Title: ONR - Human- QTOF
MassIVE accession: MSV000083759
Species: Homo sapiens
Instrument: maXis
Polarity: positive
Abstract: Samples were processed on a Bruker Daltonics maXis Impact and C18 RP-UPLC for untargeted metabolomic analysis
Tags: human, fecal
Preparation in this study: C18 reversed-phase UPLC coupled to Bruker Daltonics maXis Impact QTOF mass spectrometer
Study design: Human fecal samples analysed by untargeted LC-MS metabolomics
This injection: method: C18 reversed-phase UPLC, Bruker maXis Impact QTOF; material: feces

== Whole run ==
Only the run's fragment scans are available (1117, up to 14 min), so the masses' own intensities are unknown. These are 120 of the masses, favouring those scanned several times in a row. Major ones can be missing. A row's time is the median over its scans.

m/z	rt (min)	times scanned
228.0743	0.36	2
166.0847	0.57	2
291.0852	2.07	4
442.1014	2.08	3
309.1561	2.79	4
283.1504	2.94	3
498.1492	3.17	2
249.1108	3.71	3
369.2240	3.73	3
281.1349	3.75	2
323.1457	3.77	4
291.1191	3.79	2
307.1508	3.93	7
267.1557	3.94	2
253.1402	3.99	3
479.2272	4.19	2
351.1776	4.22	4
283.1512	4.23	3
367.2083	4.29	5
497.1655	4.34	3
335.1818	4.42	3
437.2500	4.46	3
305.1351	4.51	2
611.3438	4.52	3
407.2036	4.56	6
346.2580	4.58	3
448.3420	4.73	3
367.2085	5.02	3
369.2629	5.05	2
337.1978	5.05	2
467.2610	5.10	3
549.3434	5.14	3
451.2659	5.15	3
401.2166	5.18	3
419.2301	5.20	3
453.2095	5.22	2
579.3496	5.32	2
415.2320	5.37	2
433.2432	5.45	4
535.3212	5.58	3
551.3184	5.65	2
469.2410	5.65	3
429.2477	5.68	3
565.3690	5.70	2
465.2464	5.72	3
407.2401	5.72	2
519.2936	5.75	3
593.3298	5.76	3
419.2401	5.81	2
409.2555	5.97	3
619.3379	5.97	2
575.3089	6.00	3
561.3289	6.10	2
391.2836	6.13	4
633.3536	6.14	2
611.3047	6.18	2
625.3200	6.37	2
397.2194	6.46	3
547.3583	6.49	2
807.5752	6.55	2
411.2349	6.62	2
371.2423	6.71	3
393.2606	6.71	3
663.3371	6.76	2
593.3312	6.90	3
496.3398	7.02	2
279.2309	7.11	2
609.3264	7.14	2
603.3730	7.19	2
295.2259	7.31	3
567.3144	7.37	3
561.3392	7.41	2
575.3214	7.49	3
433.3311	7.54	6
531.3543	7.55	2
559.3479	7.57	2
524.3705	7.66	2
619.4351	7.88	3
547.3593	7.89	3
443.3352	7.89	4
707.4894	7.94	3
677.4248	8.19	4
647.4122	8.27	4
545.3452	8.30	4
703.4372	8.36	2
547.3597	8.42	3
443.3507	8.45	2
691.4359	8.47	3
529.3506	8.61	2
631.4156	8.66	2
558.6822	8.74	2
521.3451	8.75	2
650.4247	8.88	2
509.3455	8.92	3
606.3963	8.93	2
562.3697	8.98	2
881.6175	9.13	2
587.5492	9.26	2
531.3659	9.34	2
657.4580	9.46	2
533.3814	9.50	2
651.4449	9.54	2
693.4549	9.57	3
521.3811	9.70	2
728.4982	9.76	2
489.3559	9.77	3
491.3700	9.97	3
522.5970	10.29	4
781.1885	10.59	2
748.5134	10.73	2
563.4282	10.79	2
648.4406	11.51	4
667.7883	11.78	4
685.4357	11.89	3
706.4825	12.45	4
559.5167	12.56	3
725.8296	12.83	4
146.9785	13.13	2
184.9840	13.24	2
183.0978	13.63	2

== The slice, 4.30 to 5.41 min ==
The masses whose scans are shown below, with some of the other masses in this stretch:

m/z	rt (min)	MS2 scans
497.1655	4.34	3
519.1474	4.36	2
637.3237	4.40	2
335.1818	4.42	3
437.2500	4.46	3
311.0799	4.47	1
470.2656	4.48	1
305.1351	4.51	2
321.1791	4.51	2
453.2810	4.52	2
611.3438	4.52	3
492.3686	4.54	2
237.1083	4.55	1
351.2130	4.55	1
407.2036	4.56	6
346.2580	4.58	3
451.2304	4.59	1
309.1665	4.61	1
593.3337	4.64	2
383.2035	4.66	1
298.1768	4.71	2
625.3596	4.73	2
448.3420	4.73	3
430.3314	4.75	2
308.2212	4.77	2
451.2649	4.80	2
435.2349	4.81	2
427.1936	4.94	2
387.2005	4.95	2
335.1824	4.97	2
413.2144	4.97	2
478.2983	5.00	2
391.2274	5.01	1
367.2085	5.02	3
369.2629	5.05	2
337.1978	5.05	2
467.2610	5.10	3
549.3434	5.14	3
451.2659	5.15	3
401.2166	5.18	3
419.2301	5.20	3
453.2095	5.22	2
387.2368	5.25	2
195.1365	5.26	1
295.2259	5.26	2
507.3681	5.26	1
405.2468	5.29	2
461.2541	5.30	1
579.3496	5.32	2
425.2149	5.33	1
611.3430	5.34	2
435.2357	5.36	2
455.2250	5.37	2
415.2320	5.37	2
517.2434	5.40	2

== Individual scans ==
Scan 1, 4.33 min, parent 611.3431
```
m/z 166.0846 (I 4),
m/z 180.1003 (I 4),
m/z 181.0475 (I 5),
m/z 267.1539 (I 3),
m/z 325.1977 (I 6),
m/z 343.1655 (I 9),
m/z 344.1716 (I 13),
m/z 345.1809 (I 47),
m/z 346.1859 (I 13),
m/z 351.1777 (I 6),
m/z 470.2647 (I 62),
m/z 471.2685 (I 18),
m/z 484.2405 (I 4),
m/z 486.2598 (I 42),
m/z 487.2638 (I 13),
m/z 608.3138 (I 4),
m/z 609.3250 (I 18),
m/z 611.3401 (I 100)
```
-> Ion C33H47N4O7+, likely [M+H]+ of C33H46N4O7; structure open. Estimated probability 0.83. Class: Tetrapyrroles and derivatives. A better scan would help confirm this.
Peak formulas, by exact mass:
m/z 166.0846 C9H12NO2+
m/z 180.1003 C10H14NO2+
m/z 181.0475 C9H9O4+
m/z 267.1539 C10H23N2O6+
m/z 343.1655 C24H23O2+
m/z 344.1716 C22H22N3O+
m/z 345.1809 C24H25O2+
m/z 470.2647 C31H36NO3+
m/z 486.2598 C31H36NO4+
m/z 611.3401 C33H47N4O7+ (precursor)
Ranked candidates for C33H46N4O7 [M+H]+:
CCC1C(C=C2NC(Cc3[nH]c(CC4NC(=O)C(C(C)O)=C4C)c(C)c3CCC(=O)O)=C(CCC(=O)O)C2C)NC(=O)C1C, p=5%
CC=C1C(O)NC(Cc2[nH]c(C=c3[nH]c(=C(O)C4NC(=O)C(C)C4CC)c(C)c3CCC(=O)O)c(CCC(=O)O)c2C)C1C, p=5%
not listed, p=90%

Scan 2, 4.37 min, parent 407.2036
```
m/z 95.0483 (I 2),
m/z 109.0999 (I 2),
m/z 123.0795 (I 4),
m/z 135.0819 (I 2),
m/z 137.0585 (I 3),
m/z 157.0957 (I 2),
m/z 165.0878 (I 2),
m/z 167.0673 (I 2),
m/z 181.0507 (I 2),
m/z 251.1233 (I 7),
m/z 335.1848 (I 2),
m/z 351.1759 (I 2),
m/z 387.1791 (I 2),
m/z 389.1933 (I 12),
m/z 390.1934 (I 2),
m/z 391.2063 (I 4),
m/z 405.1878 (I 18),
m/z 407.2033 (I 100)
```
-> Low-mass fragments fit 123.0795 C8H11O+, 109.0999 C8H13+. No formula scored well. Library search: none.

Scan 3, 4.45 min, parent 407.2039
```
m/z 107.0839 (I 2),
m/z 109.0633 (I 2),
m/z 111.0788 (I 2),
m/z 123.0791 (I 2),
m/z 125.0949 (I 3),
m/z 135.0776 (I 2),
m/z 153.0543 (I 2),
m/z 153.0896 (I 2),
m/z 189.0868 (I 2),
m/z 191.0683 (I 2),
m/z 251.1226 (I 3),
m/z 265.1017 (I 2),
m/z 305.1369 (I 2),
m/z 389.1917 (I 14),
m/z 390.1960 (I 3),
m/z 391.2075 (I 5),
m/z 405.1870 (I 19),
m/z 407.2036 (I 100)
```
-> Neutral losses: H2O to 389.1917. Low-mass fragments fit 107.0839 C8H11+. No formula scored well. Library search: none.

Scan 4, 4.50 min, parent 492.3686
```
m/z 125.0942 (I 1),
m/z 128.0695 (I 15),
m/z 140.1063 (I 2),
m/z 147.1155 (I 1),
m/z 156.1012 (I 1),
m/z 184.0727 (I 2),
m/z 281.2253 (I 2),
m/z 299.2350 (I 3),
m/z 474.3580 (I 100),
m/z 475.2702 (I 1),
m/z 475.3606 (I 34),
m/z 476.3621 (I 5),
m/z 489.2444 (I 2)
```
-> Ion C29H50NO5+, likely [M+H]+ of C29H49NO5; structure open.

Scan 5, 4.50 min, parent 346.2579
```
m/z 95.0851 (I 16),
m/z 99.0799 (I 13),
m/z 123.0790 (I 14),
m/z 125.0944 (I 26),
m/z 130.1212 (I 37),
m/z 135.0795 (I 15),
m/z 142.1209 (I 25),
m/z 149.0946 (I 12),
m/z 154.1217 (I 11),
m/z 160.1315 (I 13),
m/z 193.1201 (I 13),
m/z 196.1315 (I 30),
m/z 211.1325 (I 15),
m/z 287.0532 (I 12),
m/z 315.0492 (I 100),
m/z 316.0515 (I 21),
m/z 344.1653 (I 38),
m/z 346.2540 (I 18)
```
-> Composition C18H36NO5+; not identified further. A better scan would help confirm this.

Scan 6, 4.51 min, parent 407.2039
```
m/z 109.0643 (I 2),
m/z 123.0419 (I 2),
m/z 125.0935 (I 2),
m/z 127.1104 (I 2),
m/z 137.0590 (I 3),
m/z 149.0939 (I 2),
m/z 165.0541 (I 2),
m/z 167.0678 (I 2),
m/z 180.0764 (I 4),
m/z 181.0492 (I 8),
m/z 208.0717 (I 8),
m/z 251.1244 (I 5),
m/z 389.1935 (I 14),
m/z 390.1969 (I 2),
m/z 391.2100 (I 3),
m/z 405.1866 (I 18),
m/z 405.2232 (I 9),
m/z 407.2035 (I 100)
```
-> Low-mass fragments fit 109.0643 C7H9O+. No formula scored well. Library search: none.

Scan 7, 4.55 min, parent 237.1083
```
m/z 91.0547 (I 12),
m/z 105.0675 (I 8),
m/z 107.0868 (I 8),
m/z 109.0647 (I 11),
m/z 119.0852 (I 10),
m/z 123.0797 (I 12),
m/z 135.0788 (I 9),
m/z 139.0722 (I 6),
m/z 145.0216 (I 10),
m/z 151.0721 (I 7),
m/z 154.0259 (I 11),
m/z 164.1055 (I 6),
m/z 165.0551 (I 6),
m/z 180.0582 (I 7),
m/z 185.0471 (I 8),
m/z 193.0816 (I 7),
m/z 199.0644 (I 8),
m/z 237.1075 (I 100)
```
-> Composition C11H18NaO4+; not identified further. Another ion of the same compound would help confirm this.

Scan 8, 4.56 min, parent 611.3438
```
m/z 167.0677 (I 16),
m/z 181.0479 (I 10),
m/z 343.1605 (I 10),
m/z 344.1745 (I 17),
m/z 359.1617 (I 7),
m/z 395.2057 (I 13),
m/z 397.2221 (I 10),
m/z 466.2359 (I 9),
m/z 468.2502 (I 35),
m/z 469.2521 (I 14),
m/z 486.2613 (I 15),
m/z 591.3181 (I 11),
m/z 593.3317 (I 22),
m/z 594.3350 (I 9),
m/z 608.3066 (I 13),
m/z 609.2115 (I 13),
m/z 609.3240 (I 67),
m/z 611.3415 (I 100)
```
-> Ion C33H47N4O7+, likely [M+H]+ of C33H46N4O7; structure open. Estimated probability 0.92. Class: Tetrapyrroles and derivatives. A better scan would help confirm this.
Peak formulas, by exact mass:
m/z 167.0677 C9H11O3+
m/z 343.1605 C19H23N2O4+
m/z 359.1617 C24H23O3+
m/z 397.2221 C24H31NO4+•
m/z 466.2359 C31H32NO3+
m/z 468.2502 C31H34NO3+
m/z 486.2613 C31H36NO4+
m/z 611.3415 C33H47N4O7+ (precursor)
Ranked candidates for C33H46N4O7 [M+H]+:
CCC1C(C=C2NC(Cc3[nH]c(CC4NC(=O)C(C(C)O)=C4C)c(C)c3CCC(=O)O)=C(CCC(=O)O)C2C)NC(=O)C1C, p=6%
CC=C1C(O)NC(Cc2[nH]c(C=c3[nH]c(=C(O)C4NC(=O)C(C)C4CC)c(C)c3CCC(=O)O)c(CCC(=O)O)c2C)C1C, p=5%
not listed, p=89%

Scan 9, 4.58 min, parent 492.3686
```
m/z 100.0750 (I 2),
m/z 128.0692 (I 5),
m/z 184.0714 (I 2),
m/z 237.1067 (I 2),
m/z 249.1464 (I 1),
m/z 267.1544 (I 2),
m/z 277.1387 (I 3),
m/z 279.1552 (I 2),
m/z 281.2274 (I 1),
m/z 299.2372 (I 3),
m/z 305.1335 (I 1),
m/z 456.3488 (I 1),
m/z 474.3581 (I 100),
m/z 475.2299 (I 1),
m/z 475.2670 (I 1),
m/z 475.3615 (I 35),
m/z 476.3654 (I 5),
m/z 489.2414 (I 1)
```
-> Best ion formula, uncertain: C29H50NO5+. A better scan would help confirm this.

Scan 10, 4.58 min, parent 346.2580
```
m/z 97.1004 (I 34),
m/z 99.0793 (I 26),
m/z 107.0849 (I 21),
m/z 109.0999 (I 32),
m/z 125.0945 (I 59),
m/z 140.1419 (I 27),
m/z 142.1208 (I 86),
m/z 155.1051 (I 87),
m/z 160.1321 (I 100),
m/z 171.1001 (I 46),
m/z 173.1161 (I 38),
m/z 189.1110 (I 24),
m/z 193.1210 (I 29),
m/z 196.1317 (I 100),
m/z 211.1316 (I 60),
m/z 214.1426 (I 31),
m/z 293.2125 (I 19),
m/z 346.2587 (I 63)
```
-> Formula candidates: C18H36NO5+ 0.83. If right, neutral C18H35NO5, [M+H]+. Assuming C18H36NO5+: assigned ions: 214.1426 C11H20NO3+, 189.1110 C9H17O4+, 173.1161 C9H17O3+, 171.1001 C9H15O3+, 160.1321 C8H18NO2+, 155.1051 C9H15O2+, 142.1208 C8H16NO+, 140.1419 C9H18N+, 125.0945 C8H13O+, 109.0999 C8H13+, 107.0849 C8H11+, 99.0793 C6H11O+, 97.1004 C7H13+. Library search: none.

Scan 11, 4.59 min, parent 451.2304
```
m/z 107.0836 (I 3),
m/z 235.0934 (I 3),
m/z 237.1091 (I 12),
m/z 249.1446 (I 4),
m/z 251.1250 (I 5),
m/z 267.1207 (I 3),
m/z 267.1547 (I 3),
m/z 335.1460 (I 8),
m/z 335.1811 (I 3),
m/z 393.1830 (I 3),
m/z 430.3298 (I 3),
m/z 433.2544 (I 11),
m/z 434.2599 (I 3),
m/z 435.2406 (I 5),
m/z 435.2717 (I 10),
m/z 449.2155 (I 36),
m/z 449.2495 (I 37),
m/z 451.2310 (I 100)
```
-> No formula scored well. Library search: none.

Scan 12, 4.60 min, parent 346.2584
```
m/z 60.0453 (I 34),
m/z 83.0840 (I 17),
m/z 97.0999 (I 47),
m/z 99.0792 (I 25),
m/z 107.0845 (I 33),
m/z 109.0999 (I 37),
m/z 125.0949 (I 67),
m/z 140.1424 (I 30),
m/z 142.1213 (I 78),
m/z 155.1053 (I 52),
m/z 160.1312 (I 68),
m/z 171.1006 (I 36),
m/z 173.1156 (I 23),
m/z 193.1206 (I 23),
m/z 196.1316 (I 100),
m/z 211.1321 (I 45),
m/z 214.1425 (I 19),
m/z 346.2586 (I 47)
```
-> Ion C18H36NO5+, likely [M+H]+ of C18H35NO5; structure open. Estimated probability 0.82.
Peak formulas, by exact mass:
m/z 83.0840 C6H11+
m/z 97.0999 C7H13+
m/z 99.0792 C6H11O+
m/z 107.0845 C8H11+
m/z 109.0999 C8H13+
m/z 125.0949 C8H13O+
m/z 140.1424 C9H18N+
m/z 142.1213 C8H16NO+
m/z 155.1053 C9H15O2+ (C9H21NO3 lost)
m/z 160.1312 C8H18NO2+ (C10H18O3 lost)
m/z 171.1006 C9H15O3+ (C9H21NO2 lost)
m/z 173.1156 C9H17O3+ (C9H19NO2 lost)
m/z 214.1425 C11H20NO3+ (C7H16O2 lost)
m/z 346.2586 C18H36NO5+ (precursor)

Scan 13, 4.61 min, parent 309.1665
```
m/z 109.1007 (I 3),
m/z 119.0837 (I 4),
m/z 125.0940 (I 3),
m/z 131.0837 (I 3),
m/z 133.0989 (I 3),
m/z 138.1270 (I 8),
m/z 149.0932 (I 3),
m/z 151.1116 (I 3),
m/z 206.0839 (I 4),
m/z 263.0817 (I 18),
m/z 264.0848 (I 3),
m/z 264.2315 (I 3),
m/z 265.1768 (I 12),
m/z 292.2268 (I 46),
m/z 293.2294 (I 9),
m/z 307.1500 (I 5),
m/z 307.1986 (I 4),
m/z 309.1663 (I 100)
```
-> Low-mass fragments fit 138.1270 C9H16N+, 131.0837 C10H11+, 119.0837 C9H11+, 109.1007 C8H13+. No formula scored well. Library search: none.

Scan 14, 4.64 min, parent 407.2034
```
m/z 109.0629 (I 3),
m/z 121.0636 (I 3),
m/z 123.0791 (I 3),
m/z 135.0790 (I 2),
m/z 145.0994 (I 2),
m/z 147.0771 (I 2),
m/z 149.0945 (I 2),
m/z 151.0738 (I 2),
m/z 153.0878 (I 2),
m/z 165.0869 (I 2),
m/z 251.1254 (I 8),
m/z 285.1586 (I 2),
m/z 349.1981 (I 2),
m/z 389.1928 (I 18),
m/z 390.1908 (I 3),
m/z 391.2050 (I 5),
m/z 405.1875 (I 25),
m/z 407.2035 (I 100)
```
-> Low-mass fragments fit 145.0994 C11H13+. No formula scored well. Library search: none.

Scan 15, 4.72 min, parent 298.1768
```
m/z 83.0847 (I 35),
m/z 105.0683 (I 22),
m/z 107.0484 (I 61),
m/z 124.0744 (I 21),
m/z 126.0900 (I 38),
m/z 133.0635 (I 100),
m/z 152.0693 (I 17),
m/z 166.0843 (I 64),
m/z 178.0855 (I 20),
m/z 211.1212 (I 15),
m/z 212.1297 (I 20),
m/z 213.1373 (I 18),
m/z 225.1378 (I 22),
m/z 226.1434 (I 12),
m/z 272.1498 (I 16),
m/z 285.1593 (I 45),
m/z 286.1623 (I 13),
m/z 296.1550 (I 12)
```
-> Low-mass fragments fit 152.0693 C8H10NO2+, 107.0484 C7H7O+, 105.0683 C8H9+, 83.0847 C6H11+. No formula scored well. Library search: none.

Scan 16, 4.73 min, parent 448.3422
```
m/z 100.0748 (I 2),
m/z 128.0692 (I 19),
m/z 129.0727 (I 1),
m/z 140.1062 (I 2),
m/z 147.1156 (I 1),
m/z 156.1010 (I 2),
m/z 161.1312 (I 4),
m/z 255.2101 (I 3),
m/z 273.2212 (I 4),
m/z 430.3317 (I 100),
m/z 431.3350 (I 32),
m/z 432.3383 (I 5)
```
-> Composition C27H46NO4+; not identified further.

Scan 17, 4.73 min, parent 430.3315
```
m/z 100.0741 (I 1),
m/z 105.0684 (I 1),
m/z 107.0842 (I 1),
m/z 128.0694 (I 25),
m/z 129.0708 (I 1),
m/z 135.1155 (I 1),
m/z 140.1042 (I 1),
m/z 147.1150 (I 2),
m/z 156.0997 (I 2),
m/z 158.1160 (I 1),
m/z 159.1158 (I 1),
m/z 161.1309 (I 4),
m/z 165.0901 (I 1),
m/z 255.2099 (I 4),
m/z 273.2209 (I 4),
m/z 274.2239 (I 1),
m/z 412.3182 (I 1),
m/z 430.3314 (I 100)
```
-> Formula candidates: C27H44NO3+ 0.89. Assuming C27H44NO3+: fragments: 412.3182 C27H42NO2+, 161.1309 C12H17+, 159.1158 C12H15+, 156.0997 C8H14NO2+, 147.1150 C11H15+, 135.1155 C10H15+, 128.0694 C6H10NO2+, 107.0842 C8H11+, 100.0741 C5H10NO+. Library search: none.

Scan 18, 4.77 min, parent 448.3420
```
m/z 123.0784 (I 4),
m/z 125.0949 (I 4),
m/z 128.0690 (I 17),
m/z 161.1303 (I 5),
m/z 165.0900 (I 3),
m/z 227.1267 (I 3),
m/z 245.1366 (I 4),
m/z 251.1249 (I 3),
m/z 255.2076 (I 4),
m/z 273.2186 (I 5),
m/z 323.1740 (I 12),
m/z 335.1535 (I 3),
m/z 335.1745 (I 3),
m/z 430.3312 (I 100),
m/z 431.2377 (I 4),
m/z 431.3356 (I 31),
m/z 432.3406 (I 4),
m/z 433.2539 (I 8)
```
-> Composition C27H46NO4+; not identified further.

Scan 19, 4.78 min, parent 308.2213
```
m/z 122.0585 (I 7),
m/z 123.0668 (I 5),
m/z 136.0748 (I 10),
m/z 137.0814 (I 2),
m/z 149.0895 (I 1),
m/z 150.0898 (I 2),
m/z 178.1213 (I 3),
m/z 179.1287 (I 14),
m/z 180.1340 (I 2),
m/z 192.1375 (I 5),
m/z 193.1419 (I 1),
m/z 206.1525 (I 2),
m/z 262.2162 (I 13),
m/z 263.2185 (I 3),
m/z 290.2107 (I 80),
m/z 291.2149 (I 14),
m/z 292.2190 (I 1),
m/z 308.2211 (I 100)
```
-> Ion C18H30NO3+, likely [M+H]+ of C18H29NO3; structure open.

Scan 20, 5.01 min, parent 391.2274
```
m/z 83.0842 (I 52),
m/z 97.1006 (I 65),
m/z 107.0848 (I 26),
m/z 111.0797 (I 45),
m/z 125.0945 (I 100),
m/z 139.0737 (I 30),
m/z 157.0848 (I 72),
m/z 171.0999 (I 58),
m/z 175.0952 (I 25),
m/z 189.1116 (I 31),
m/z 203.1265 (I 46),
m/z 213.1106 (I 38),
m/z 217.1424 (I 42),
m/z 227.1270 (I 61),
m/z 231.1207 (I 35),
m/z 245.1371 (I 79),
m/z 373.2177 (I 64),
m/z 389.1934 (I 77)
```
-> Low-mass fragments fit 157.0848 C8H13O3+, 111.0797 C7H11O+, 107.0848 C8H11+, 97.1006 C7H13+, 83.0842 C6H11+. No formula scored well. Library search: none.

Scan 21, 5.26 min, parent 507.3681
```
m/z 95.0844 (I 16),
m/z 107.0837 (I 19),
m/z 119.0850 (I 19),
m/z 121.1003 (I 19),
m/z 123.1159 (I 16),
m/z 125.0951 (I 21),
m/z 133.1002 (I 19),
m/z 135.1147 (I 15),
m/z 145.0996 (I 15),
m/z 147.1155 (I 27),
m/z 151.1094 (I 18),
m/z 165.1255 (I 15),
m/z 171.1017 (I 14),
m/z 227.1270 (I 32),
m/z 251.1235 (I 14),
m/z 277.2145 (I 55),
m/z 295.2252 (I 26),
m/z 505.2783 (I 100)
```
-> Best ion formula, uncertain: C30H51O6+. Estimated probability 0.55.
Peak formulas, by exact mass:
m/z 95.0844 C7H11+
m/z 107.0837 C8H11+
m/z 119.0850 C9H11+
m/z 121.1003 C9H13+
m/z 123.1159 C9H15+
m/z 125.0951 C8H13O+
m/z 133.1002 C10H13+
m/z 135.1147 C10H15+
m/z 145.0996 C11H13+
m/z 147.1155 C11H15+
m/z 151.1094 C10H15O+
m/z 165.1255 C11H17O+
m/z 277.2145 C18H29O2+
m/z 295.2252 C18H31O3+

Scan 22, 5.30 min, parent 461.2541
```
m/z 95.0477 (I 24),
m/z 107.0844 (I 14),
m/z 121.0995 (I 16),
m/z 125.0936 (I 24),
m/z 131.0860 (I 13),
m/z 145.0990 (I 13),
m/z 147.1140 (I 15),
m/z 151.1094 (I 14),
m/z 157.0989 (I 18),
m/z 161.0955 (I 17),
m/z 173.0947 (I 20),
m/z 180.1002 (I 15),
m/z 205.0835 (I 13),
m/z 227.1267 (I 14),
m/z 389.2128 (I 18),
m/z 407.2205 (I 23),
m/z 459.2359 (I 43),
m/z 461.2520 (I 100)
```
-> Best ion formula, uncertain: C26H37O7+. A better scan would help confirm this. Estimated probability 0.73.
Peak formulas, by exact mass:
m/z 95.0477 C6H7O+
m/z 107.0844 C8H11+
m/z 121.0995 C9H13+
m/z 145.0990 C11H13+
m/z 151.1094 C10H15O+
m/z 157.0989 C12H13+
m/z 161.0955 C11H13O+
m/z 173.0947 C12H13O+
m/z 205.0835 C12H13O3+
m/z 227.1267 C12H19O4+
m/z 461.2520 C26H37O7+ (precursor)

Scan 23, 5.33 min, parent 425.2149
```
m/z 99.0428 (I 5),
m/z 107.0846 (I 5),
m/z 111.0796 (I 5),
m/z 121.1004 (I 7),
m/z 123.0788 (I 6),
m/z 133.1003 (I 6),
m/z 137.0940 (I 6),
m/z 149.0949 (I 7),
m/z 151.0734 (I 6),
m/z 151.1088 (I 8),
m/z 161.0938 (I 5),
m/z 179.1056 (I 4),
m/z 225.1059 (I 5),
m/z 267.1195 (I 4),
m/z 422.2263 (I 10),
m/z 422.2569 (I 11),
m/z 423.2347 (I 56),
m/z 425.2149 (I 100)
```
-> Low-mass fragments fit 149.0949 C10H13O+, 133.1003 C10H13+, 121.1004 C9H13+, 111.0796 C7H11O+, 107.0846 C8H11+. No formula scored well. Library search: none.

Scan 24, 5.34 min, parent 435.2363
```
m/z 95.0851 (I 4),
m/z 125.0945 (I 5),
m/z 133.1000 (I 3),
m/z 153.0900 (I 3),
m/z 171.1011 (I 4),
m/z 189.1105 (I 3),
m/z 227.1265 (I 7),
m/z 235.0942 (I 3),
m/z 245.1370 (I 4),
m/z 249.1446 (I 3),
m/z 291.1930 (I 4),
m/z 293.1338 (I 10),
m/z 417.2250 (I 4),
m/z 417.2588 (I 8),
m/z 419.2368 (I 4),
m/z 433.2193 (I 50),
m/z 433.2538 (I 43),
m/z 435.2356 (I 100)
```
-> Low-mass fragments fit 133.1000 C10H13+, 95.0851 C7H11+. No formula scored well. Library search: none.

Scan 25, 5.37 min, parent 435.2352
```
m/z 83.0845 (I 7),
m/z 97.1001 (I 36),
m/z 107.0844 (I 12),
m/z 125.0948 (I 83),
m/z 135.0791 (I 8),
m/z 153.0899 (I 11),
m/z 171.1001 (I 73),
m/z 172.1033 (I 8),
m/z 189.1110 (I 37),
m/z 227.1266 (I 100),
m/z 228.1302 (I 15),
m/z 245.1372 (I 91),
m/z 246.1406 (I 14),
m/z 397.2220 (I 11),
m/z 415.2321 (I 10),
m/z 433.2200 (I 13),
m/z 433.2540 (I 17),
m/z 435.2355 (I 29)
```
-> Low-mass fragments fit 107.0844 C8H11+, 97.1001 C7H13+, 83.0845 C6H11+. No formula scored well. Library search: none.

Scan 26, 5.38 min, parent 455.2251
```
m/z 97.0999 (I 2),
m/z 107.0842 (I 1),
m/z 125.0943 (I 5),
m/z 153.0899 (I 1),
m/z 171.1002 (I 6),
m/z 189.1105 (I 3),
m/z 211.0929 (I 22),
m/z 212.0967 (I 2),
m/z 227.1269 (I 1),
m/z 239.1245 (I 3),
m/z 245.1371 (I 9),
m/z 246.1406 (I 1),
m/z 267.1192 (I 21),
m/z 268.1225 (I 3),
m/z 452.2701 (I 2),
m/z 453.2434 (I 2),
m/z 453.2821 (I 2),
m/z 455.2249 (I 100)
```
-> Low-mass fragments fit 171.1002 C9H15O3+, 107.0842 C8H11+, 97.0999 C7H13+. No formula scored well. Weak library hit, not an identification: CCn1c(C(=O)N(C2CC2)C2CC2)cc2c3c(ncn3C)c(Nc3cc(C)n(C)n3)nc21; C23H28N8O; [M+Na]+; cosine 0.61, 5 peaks.

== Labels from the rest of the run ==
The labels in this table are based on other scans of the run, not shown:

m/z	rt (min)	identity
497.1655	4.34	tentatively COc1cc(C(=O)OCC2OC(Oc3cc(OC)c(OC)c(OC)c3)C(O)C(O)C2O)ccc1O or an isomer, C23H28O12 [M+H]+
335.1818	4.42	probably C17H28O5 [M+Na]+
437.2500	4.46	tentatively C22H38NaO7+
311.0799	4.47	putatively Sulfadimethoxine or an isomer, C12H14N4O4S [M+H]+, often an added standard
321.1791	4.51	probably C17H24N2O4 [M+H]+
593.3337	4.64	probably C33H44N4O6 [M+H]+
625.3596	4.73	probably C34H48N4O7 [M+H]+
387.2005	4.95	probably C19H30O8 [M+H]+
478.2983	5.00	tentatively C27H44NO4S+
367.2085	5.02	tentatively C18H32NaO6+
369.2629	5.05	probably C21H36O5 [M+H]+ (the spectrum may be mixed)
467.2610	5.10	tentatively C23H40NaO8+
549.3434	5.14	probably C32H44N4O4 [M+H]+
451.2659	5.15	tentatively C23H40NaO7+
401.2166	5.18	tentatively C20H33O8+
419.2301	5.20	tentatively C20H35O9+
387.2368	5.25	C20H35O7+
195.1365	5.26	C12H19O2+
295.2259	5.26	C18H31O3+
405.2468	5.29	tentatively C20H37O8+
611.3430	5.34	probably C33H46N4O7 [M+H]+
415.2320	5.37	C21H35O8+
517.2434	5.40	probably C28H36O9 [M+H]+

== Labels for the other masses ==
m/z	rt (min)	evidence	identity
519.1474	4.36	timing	probably [M+Na]+ of the molecule that gives 497.1655 (C23H28O12)
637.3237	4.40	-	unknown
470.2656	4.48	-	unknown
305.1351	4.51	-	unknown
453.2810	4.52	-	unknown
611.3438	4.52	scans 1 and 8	probably C33H46N4O7 [M+H]+
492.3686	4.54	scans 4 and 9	probably C29H49NO5 [M+H]+
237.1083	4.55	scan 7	probably C11H18NaO4+
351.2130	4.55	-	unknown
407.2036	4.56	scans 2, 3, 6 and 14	unknown
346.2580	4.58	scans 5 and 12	probably C18H35NO5 [M+H]+
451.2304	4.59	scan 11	unknown
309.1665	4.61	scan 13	unknown
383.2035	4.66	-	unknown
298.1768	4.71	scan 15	unknown
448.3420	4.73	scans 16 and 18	probably C27H46NO4+
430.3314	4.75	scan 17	unknown
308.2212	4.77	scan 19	probably C18H29NO3 [M+H]+
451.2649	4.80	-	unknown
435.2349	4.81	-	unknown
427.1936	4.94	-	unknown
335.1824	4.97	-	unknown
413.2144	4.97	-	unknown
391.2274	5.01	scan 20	unknown
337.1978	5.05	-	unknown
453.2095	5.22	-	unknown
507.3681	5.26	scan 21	tentatively C30H51O6+
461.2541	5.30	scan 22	tentatively C26H37O7+
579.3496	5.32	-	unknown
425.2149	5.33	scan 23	unknown
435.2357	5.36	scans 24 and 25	unknown
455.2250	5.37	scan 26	unknown

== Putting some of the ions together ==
- At 4.34 min, 2 masses probably come from one molecule, tentatively COc1cc(C(=O)OCC2OC(Oc3cc(OC)c(OC)c(OC)c3)C(O)C(O)C2O)ccc1O or an isomer (C23H28O12): 497.1655 [M+H]+ and 519.1474 [M+Na]+.